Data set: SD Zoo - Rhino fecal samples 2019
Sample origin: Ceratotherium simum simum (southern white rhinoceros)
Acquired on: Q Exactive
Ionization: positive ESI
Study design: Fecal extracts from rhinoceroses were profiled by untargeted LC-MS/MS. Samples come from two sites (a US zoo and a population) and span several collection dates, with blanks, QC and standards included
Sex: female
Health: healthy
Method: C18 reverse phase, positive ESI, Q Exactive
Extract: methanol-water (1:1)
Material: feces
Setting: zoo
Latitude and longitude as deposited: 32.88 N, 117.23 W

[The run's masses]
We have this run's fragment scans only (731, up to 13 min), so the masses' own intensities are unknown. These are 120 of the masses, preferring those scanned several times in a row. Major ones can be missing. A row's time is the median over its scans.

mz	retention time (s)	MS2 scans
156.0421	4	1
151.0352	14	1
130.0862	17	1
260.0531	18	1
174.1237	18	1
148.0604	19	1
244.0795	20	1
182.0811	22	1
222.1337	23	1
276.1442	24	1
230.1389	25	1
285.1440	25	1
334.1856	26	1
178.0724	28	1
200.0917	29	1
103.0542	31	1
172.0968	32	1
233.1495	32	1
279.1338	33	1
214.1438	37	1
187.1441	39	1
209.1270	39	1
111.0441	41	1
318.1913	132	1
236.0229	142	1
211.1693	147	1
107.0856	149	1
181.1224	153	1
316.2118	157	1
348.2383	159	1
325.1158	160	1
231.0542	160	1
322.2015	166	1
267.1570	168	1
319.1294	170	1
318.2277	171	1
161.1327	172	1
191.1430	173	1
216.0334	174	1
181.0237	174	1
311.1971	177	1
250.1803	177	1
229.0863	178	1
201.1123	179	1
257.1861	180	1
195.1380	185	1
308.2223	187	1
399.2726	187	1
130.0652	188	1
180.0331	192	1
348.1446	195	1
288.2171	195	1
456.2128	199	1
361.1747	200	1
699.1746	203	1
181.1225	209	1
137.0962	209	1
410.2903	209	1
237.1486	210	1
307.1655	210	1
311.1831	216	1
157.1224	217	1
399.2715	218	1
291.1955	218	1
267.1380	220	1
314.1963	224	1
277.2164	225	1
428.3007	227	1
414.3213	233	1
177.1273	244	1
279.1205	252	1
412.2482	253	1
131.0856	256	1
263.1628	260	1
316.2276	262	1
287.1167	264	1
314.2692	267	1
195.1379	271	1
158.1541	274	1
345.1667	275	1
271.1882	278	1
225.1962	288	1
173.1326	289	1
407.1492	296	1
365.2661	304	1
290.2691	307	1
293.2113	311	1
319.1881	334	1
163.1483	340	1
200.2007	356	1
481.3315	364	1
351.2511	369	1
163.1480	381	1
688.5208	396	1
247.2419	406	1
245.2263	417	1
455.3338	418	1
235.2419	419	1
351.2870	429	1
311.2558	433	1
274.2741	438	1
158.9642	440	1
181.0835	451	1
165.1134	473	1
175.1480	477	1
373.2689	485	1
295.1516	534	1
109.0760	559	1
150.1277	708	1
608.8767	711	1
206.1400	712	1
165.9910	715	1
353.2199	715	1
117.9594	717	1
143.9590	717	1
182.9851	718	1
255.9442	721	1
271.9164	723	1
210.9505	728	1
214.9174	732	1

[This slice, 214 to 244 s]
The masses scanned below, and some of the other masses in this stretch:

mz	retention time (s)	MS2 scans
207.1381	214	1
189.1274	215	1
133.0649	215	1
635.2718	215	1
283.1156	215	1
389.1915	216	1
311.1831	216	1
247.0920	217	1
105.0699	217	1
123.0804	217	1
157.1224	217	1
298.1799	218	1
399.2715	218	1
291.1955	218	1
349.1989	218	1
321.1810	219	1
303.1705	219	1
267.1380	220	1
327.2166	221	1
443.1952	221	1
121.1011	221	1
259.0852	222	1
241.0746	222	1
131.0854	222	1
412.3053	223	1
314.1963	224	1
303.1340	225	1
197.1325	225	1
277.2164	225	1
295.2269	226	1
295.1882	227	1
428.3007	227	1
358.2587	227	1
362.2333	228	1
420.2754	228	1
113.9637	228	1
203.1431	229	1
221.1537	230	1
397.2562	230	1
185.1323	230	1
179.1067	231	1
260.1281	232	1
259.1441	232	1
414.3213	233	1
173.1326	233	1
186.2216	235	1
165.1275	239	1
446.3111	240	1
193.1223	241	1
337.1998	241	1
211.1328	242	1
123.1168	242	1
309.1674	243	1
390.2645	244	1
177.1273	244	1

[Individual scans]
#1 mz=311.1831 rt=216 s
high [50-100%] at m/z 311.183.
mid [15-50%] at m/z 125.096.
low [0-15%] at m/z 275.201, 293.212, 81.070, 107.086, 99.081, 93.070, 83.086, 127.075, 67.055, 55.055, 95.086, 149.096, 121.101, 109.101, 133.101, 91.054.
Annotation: Best ion formula, uncertain: C15H28NaO5+. (p = 0.59).
Peaks: m/z 311.183 C15H28NaO5+ precursor; m/z 149.096 C10H13O+; m/z 133.101 C10H13+; m/z 127.075 C7H11O2+ (C8H17NaO3 lost); m/z 125.096 C8H13O+ (C7H15NaO4 lost); m/z 121.101 C9H13+; m/z 109.101 C8H13+; m/z 107.086 C8H11+; m/z 99.081 C6H11O+; m/z 95.086 C7H11+; m/z 93.070 C7H9+; m/z 91.054 C7H7+; m/z 83.086 C6H11+; m/z 81.070 C6H9+; m/z 67.055 C5H7+; m/z 55.055 C4H7+

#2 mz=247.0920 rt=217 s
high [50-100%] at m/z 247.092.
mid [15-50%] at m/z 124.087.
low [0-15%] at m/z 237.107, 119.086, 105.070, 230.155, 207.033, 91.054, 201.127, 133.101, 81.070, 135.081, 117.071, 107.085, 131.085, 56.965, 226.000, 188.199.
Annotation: Fragments with one fitting formula: 133.101 C10H13+, 124.087 C6H10N3+, 119.086 C9H11+, 105.070 C8H9+, 91.054 C7H7+, 81.070 C6H9+. Possible markers: 91.054 (benzyl or tropylium).

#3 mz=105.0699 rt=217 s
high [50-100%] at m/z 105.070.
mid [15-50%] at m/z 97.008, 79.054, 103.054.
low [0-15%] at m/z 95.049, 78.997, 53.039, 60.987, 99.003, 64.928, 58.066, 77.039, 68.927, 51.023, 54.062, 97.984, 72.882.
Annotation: Composition C8H9+; not identified further.

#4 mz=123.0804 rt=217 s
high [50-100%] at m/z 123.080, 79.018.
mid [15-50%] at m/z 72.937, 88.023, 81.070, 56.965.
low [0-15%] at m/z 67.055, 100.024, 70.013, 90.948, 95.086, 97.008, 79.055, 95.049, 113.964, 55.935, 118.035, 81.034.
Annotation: C8H11O+; most likely C8H10O as [M+H]+. No structure assigned.

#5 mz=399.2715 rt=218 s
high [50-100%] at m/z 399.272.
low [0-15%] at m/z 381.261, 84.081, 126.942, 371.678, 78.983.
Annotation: Neutral losses: H2O to 381.261. Fragments with one fitting formula: 84.081 C5H10N+. Possible markers: 84.081 (lysine or pipecolate immonium).

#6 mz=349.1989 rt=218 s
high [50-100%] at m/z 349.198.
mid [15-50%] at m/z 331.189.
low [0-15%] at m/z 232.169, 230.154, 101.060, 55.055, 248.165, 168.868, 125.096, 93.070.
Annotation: C18H30NaO5+; most likely C18H30O5 as [M+Na]+. No structure assigned. Another ion of the same compound would help confirm this. (p = 0.72).
Peaks: m/z 349.198 C18H30NaO5+ precursor; m/z 331.189 C18H28NaO4+ (H2O lost); m/z 125.096 C8H13O+; m/z 101.060 C5H9O2+; m/z 93.070 C7H9+; m/z 55.055 C4H7+

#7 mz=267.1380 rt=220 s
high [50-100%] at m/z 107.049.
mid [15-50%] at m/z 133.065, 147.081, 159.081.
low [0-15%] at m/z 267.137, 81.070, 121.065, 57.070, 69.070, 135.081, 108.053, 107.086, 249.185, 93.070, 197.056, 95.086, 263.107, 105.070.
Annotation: C18H19O2+; most likely C18H18O2 as [M+H]+. No structure assigned. (p = 0.75).
Peaks: m/z 267.137 C18H19O2+ precursor; m/z 159.081 C11H11O+ (C7H8O lost); m/z 147.081 C10H11O+ (C8H8O lost); m/z 135.081 C9H11O+ (C9H8O lost); m/z 133.065 C9H9O+ (C9H10O lost); m/z 121.065 C8H9O+ (C10H10O lost); m/z 107.086 C8H11+ (C10H8O2 lost); m/z 107.049 C7H7O+ (C11H12O lost); m/z 95.086 C7H11+ (C11H8O2 lost); m/z 93.070 C7H9+ (C11H10O2 lost); m/z 81.070 C6H9+ (C12H10O2 lost); m/z 69.070 C5H9+ (C13H10O2 lost); m/z 57.070 C4H9+
Candidates for C18H18O2 [M+H]+, with the chance of each: 4b,5,6,10b,11,12-hexahydrochrysene-2,8-diol, Oc1ccc2c(c1)CCC1c3ccc(O)cc3CCC21, p=0.08; Oc1ccc2c(c1)CCC1(C2)Cc2ccc(O)cc2C1, p=0.05; Oc1ccc2c(c1)CC1(CC2)Cc2ccc(O)cc2C1, p=0.04; other, p=0.83

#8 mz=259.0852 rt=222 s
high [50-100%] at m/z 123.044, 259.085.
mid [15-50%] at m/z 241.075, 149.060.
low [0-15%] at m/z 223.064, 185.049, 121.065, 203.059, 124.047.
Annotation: Reads as metal adduct ion. This scan alone may not settle the call. (p = 0.89)

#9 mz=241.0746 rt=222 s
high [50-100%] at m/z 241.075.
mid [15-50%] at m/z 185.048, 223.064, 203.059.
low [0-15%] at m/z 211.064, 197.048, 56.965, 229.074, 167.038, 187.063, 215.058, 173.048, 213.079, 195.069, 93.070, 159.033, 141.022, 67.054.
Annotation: Neutral losses: H2O to 223.064, CH2O to 211.064. Fragments with one fitting formula: 93.070 C7H9+, 67.054 C5H7+.

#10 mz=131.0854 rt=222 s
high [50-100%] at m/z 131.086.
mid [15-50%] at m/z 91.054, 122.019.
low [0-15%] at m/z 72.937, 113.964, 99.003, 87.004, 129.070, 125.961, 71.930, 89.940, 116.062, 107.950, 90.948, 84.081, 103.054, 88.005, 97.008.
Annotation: Neutral losses: C2H4 to 103.054. Fragments with one fitting formula: 129.070 C10H9+, 103.054 C8H7+, 91.054 C7H7+. Possible markers: 91.054 (benzyl or tropylium).

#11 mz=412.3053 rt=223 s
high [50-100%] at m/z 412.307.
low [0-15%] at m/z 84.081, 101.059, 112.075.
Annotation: Best ion formula, uncertain: C23H42NO5+. This scan alone may not settle the call. (p = 0.76).
Peaks: m/z 412.307 C23H42NO5+ precursor; m/z 112.075 C6H10NO+; m/z 101.059 C5H9O2+; m/z 84.081 C5H10N+

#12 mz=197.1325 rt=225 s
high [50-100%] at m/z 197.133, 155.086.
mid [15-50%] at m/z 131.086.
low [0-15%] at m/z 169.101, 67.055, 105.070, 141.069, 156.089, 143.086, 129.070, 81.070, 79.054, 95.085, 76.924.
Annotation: Composition C15H17+; not identified further. (p = 1.00).
Peaks: m/z 197.133 C15H17+ precursor; m/z 169.101 C13H13+ (C2H4 lost); m/z 155.086 C12H11+ (C3H6 lost); m/z 143.086 C11H11+ (C4H6 lost); m/z 141.069 C11H9+ (C4H8 lost); m/z 131.086 C10H11+ (C5H6 lost); m/z 129.070 C10H9+ (C5H8 lost); m/z 105.070 C8H9+ (C7H8 lost); m/z 81.070 C6H9+ (C9H8 lost); m/z 79.054 C6H7+ (C9H10 lost); m/z 67.055 C5H7+ (C10H10 lost)
Candidates for C15H18O [M+H-H2O]+, with the chance of each: OC1(C2Cc3ccccc32)C2CCCCC21, p=0.18; 6-(2,3-dihydro-1H-inden-2-yl)bicyclo[3.1.0]hexan-6-ol, OC1(C2Cc3ccccc3C2)C2CCCC21, p=0.04; other, p=0.78

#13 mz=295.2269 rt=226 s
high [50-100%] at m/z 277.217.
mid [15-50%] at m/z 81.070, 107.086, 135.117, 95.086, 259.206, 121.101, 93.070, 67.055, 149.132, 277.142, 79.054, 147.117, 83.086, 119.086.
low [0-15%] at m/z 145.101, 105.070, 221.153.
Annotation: Neutral losses: H2O to 277.217, 2 H2O to 259.206. Fragments with one fitting formula: 149.132 C11H17+, 147.117 C11H15+, 135.117 C10H15+, 121.101 C9H13+, 119.086 C9H11+, 107.086 C8H11+, 105.070 C8H9+, 95.086 C7H11+, 93.070 C7H9+, 83.086 C6H11+, 81.070 C6H9+, 79.054 C6H7+, 67.055 C5H7+.

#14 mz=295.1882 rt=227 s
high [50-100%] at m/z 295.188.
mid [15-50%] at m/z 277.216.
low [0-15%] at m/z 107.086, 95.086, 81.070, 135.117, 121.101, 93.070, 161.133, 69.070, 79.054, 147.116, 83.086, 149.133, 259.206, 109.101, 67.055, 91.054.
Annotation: Fragments with one fitting formula: 109.101 C8H13+, 95.086 C7H11+, 93.070 C7H9+, 91.054 C7H7+, 83.086 C6H11+, 81.070 C6H9+, 79.054 C6H7+, 69.070 C5H9+, 67.055 C5H7+.

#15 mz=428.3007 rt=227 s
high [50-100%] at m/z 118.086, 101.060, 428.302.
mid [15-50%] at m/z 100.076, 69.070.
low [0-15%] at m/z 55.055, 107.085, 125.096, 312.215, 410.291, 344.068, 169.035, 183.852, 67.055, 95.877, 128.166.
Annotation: Best ion formula, uncertain: C23H42NO6+. This scan alone may not settle the call. (p = 0.82).
Peaks: m/z 428.302 C23H42NO6+ precursor; m/z 410.291 C23H40NO5+ (H2O lost); m/z 125.096 C8H13O+; m/z 118.086 C5H12NO2+; m/z 107.085 C8H11+; m/z 101.060 C5H9O2+; m/z 100.076 C5H10NO+; m/z 69.070 C5H9+; m/z 67.055 C5H7+; m/z 55.055 C4H7+

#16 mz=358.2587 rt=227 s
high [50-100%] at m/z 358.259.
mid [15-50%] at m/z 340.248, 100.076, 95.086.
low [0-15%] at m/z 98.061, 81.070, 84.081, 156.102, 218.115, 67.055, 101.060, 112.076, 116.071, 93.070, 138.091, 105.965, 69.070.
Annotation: Composition C19H36NO5+; not identified further. (p = 1.00).
Peaks: m/z 358.259 C19H36NO5+ precursor; m/z 340.248 C19H34NO4+ (H2O lost); m/z 156.102 C8H14NO2+; m/z 138.091 C8H12NO+; m/z 116.071 C5H10NO2+; m/z 112.076 C6H10NO+; m/z 101.060 C5H9O2+; m/z 100.076 C5H10NO+; m/z 98.061 C5H8NO+; m/z 95.086 C7H11+; m/z 93.070 C7H9+; m/z 84.081 C5H10N+; m/z 81.070 C6H9+; m/z 69.070 C5H9+; m/z 67.055 C5H7+

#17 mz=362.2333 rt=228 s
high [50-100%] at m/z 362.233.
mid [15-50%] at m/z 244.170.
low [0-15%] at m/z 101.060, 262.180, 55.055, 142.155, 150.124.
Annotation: Best ion formula, uncertain: C21H32NO4+. This scan alone may not settle the call. (p = 0.63).
Peaks: m/z 362.233 C21H32NO4+ precursor; m/z 262.180 C16H24NO2+ (C5H8O2 lost); m/z 244.170 C16H22NO+ (C5H10O3 lost); m/z 101.060 C5H9O2+; m/z 55.055 C4H7+

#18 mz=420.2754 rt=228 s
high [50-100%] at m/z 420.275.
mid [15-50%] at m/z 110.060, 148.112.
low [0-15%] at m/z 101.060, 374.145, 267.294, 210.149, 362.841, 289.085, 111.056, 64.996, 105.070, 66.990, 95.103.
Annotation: Best ion formula, uncertain: C24H38NO5+. This scan alone may not settle the call. (p = 0.70).
Peaks: m/z 420.275 C24H38NO5+ precursor; m/z 210.149 C12H20NO2+; m/z 148.112 C10H14N+; m/z 110.060 C6H8NO+; m/z 105.070 C8H9+; m/z 101.060 C5H9O2+

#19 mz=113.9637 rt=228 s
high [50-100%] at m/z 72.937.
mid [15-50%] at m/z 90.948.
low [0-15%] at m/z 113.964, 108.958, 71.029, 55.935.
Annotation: Likely iron adduct ion: FeC2H4NO+. (p = 0.97)

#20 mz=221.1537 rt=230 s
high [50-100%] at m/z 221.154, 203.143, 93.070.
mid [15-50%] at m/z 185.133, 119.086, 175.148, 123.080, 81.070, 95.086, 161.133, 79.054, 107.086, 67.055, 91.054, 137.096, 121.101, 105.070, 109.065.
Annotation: Composition C14H21O2+; not identified further. (p = 1.00).
Peaks: m/z 221.154 C14H21O2+ precursor; m/z 203.143 C14H19O+ (H2O lost); m/z 185.133 C14H17+ (2 H2O lost); m/z 175.148 C13H19+ (CH2O2 lost); m/z 161.133 C12H17+ (C2H4O2 lost); m/z 137.096 C9H13O+ (C5H8O lost); m/z 123.080 C8H11O+ (C6H10O lost); m/z 121.101 C9H13+ (C5H8O2 lost); m/z 119.086 C9H11+ (C5H10O2 lost); m/z 109.065 C7H9O+ (C7H12O lost); m/z 107.086 C8H11+ (C6H10O2 lost); m/z 105.070 C8H9+ (C6H12O2 lost); m/z 95.086 C7H11+ (C7H10O2 lost); m/z 93.070 C7H9+ (C7H12O2 lost); m/z 91.054 C7H7+ (C7H14O2 lost); m/z 81.070 C6H9+ (C8H12O2 lost); m/z 79.054 C6H7+ (C8H14O2 lost); m/z 67.055 C5H7+ (C9H14O2 lost)

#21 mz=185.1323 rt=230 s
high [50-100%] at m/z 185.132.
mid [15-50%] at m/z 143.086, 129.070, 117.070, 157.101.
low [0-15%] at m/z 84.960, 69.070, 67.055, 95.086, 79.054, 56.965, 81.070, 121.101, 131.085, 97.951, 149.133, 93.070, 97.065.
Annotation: Composition C14H17+; not identified further. (p = 1.00).
Peaks: m/z 185.132 C14H17+ precursor; m/z 157.101 C12H13+ (C2H4 lost); m/z 143.086 C11H11+ (C3H6 lost); m/z 131.085 C10H11+ (C4H6 lost); m/z 129.070 C10H9+ (C4H8 lost); m/z 121.101 C9H13+ (C5H4 lost); m/z 117.070 C9H9+ (C5H8 lost); m/z 95.086 C7H11+ (C7H6 lost); m/z 93.070 C7H9+ (C7H8 lost); m/z 81.070 C6H9+ (C8H8 lost); m/z 79.054 C6H7+ (C8H10 lost); m/z 69.070 C5H9+ (C9H8 lost); m/z 67.055 C5H7+ (C9H10 lost)

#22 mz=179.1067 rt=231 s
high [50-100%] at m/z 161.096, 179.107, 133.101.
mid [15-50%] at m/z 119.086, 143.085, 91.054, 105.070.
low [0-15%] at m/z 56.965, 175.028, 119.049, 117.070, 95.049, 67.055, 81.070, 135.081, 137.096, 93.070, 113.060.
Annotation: C11H15O2+; most likely C11H14O2 as [M+H]+. No structure assigned. (p = 0.71).
Peaks: m/z 179.107 C11H15O2+ precursor; m/z 161.096 C11H13O+ (H2O lost); m/z 143.085 C11H11+ (2 H2O lost); m/z 137.096 C9H13O+ (C2H2O lost); m/z 135.081 C9H11O+ (C2H4O lost); m/z 133.101 C10H13+ (CH2O2 lost); m/z 119.086 C9H11+ (C2H4O2 lost); m/z 119.049 C8H7O+ (C3H8O lost); m/z 117.070 C9H9+ (C2H6O2 lost); m/z 113.060 C6H9O2+ (C5H6 lost); m/z 105.070 C8H9+ (C3H6O2 lost); m/z 95.049 C6H7O+ (C5H8O lost); m/z 93.070 C7H9+ (C4H6O2 lost); m/z 91.054 C7H7+ (C4H8O2 lost); m/z 81.070 C6H9+ (C5H6O2 lost); m/z 67.055 C5H7+ (C6H8O2 lost)

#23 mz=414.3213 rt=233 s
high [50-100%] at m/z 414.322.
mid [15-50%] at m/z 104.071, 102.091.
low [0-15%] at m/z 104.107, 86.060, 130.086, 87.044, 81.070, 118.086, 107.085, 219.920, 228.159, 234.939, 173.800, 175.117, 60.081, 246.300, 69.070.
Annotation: Best ion formula, uncertain: C23H44NO5+. (p = 0.81).
Peaks: m/z 414.322 C23H44NO5+ precursor; m/z 228.159 C12H22NO3+ (C11H22O2 lost); m/z 130.086 C6H12NO2+; m/z 118.086 C5H12NO2+; m/z 107.085 C8H11+; m/z 104.107 C5H14NO+; m/z 104.071 C4H10NO2+; m/z 102.091 C5H12NO+; m/z 87.044 C4H7O2+; m/z 86.060 C4H8NO+; m/z 81.070 C6H9+; m/z 69.070 C5H9+; m/z 60.081 C3H10N+

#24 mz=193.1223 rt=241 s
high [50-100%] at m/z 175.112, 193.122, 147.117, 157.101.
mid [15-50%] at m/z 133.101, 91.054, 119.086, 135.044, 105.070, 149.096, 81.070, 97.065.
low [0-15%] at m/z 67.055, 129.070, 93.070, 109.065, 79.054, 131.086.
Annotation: Composition C12H17O2+; not identified further. (p = 1.00).
Peaks: m/z 193.122 C12H17O2+ precursor; m/z 175.112 C12H15O+ (H2O lost); m/z 157.101 C12H13+ (2 H2O lost); m/z 149.096 C10H13O+ (C2H4O lost); m/z 147.117 C11H15+ (CH2O2 lost); m/z 135.044 C8H7O2+ (C4H10 lost); m/z 133.101 C10H13+ (C2H4O2 lost); m/z 131.086 C10H11+ (C2H6O2 lost); m/z 129.070 C10H9+; m/z 119.086 C9H11+ (C3H6O2 lost); m/z 109.065 C7H9O+ (C5H8O lost); m/z 105.070 C8H9+ (C4H8O2 lost); m/z 97.065 C6H9O+ (C6H8O lost); m/z 93.070 C7H9+ (C5H8O2 lost); m/z 91.054 C7H7+ (C5H10O2 lost); m/z 81.070 C6H9+ (C6H8O2 lost); m/z 79.054 C6H7+ (C6H10O2 lost); m/z 67.055 C5H7+ (C7H10O2 lost)

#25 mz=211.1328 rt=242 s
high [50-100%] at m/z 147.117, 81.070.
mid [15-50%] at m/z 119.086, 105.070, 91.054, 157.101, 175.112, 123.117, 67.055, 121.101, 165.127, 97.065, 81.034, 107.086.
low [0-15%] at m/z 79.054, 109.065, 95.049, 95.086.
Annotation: A weak lead: FA 12:2;O2, C12H20O4, [M+H-H2O]+. (p = 0.51).
Peaks: m/z 175.112 C12H15O+ (2 H2O lost); m/z 165.127 C11H17O+ (CH2O2 lost); m/z 157.101 C12H13+ (3 H2O lost); m/z 147.117 C11H15+ (CH2O2 + H2O lost); m/z 123.117 C9H15+ (C3H4O3 lost); m/z 121.101 C9H13+ (C3H6O3 lost); m/z 119.086 C9H11+ (C3H8O3 lost); m/z 109.065 C7H9O+ (C5H10O2 lost); m/z 107.086 C8H11+ (C4H8O3 lost); m/z 105.070 C8H9+ (C4H10O3 lost); m/z 97.065 C6H9O+ (C6H10O2 lost); m/z 95.086 C7H11+ (C5H8O3 lost); m/z 95.049 C6H7O+ (C6H12O2 lost); m/z 91.054 C7H7+ (C5H12O3 lost); m/z 81.070 C6H9+ (C6H10O3 lost); m/z 81.034 C5H5O+ (C7H14O2 lost); m/z 79.054 C6H7+ (C6H12O3 lost); m/z 67.055 C5H7+ (C7H12O3 lost)

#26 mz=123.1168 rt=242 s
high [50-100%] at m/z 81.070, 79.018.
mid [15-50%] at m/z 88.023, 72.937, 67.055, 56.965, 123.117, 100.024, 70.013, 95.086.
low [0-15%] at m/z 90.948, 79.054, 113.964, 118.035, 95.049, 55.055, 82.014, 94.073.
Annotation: Composition C9H15+; not identified further. Possibly formed in the source.

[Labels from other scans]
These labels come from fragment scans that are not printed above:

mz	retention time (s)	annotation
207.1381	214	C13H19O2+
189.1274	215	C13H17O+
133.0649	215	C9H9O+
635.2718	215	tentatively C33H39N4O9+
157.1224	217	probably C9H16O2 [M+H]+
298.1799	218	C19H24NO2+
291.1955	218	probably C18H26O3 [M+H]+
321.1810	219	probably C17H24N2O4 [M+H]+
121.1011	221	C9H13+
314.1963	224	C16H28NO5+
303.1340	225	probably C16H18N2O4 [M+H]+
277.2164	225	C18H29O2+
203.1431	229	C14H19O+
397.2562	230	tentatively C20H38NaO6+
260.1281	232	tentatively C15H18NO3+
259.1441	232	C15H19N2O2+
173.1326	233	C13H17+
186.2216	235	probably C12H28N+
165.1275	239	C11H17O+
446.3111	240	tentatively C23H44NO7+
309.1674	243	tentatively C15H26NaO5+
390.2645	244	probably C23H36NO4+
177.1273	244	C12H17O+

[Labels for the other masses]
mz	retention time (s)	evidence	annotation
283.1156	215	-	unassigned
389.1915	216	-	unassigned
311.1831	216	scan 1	tentatively C15H28NaO5+
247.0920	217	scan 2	unassigned
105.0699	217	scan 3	probably C8H9+
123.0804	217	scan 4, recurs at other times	probably C8H10O [M+H]+ (perhaps background, or a peak's tail)
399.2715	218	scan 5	unassigned
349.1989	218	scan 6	probably C18H30O5 [M+Na]+
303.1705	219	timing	probably [M+H-H2O]+ of the molecule that gives 321.1810 (C17H24N2O4)
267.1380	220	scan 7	probably C18H18O2 [M+H]+
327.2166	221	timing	probably [M+H]+ of the molecule that gives 349.1989 (C18H30O5)
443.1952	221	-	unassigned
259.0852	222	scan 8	probably a metal adduct ion
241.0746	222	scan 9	unassigned
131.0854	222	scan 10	unassigned
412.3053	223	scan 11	tentatively C23H42NO5+
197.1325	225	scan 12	C15H17+
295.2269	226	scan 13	unassigned
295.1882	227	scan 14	unassigned
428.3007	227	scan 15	tentatively C23H42NO6+
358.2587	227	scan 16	C19H36NO5+
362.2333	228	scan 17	tentatively C21H32NO4+
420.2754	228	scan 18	tentatively C24H38NO5+
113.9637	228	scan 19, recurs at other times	probably an iron adduct ion (perhaps background, or a peak's tail)
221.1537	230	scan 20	C14H21O2+
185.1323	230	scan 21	C14H17+
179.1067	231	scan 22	probably C11H14O2 [M+H]+
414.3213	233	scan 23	tentatively C23H44NO5+
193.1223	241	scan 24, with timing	probably [M+H-2H2O]+ of the molecule that gives 211.1328 (tentatively FA 12:2;O2)
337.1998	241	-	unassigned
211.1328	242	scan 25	tentatively FA 12:2;O2, C12H20O4 [M+H-H2O]+
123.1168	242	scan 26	probably C9H15+

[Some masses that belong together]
- At 218 s, 2 masses probably come from one molecule, C18H30O5: 349.1989 [M+Na]+ and 327.2166 [M+H]+.
- At 219 s, 2 masses probably come from one molecule, C17H24N2O4: 321.1810 [M+H]+ and 303.1705 [M+H-H2O]+.
- At 242 s, 2 masses probably come from one molecule, tentatively FA 12:2;O2 (C12H20O4): 211.1328 [M+H-H2O]+ and 193.1223 [M+H-2H2O]+.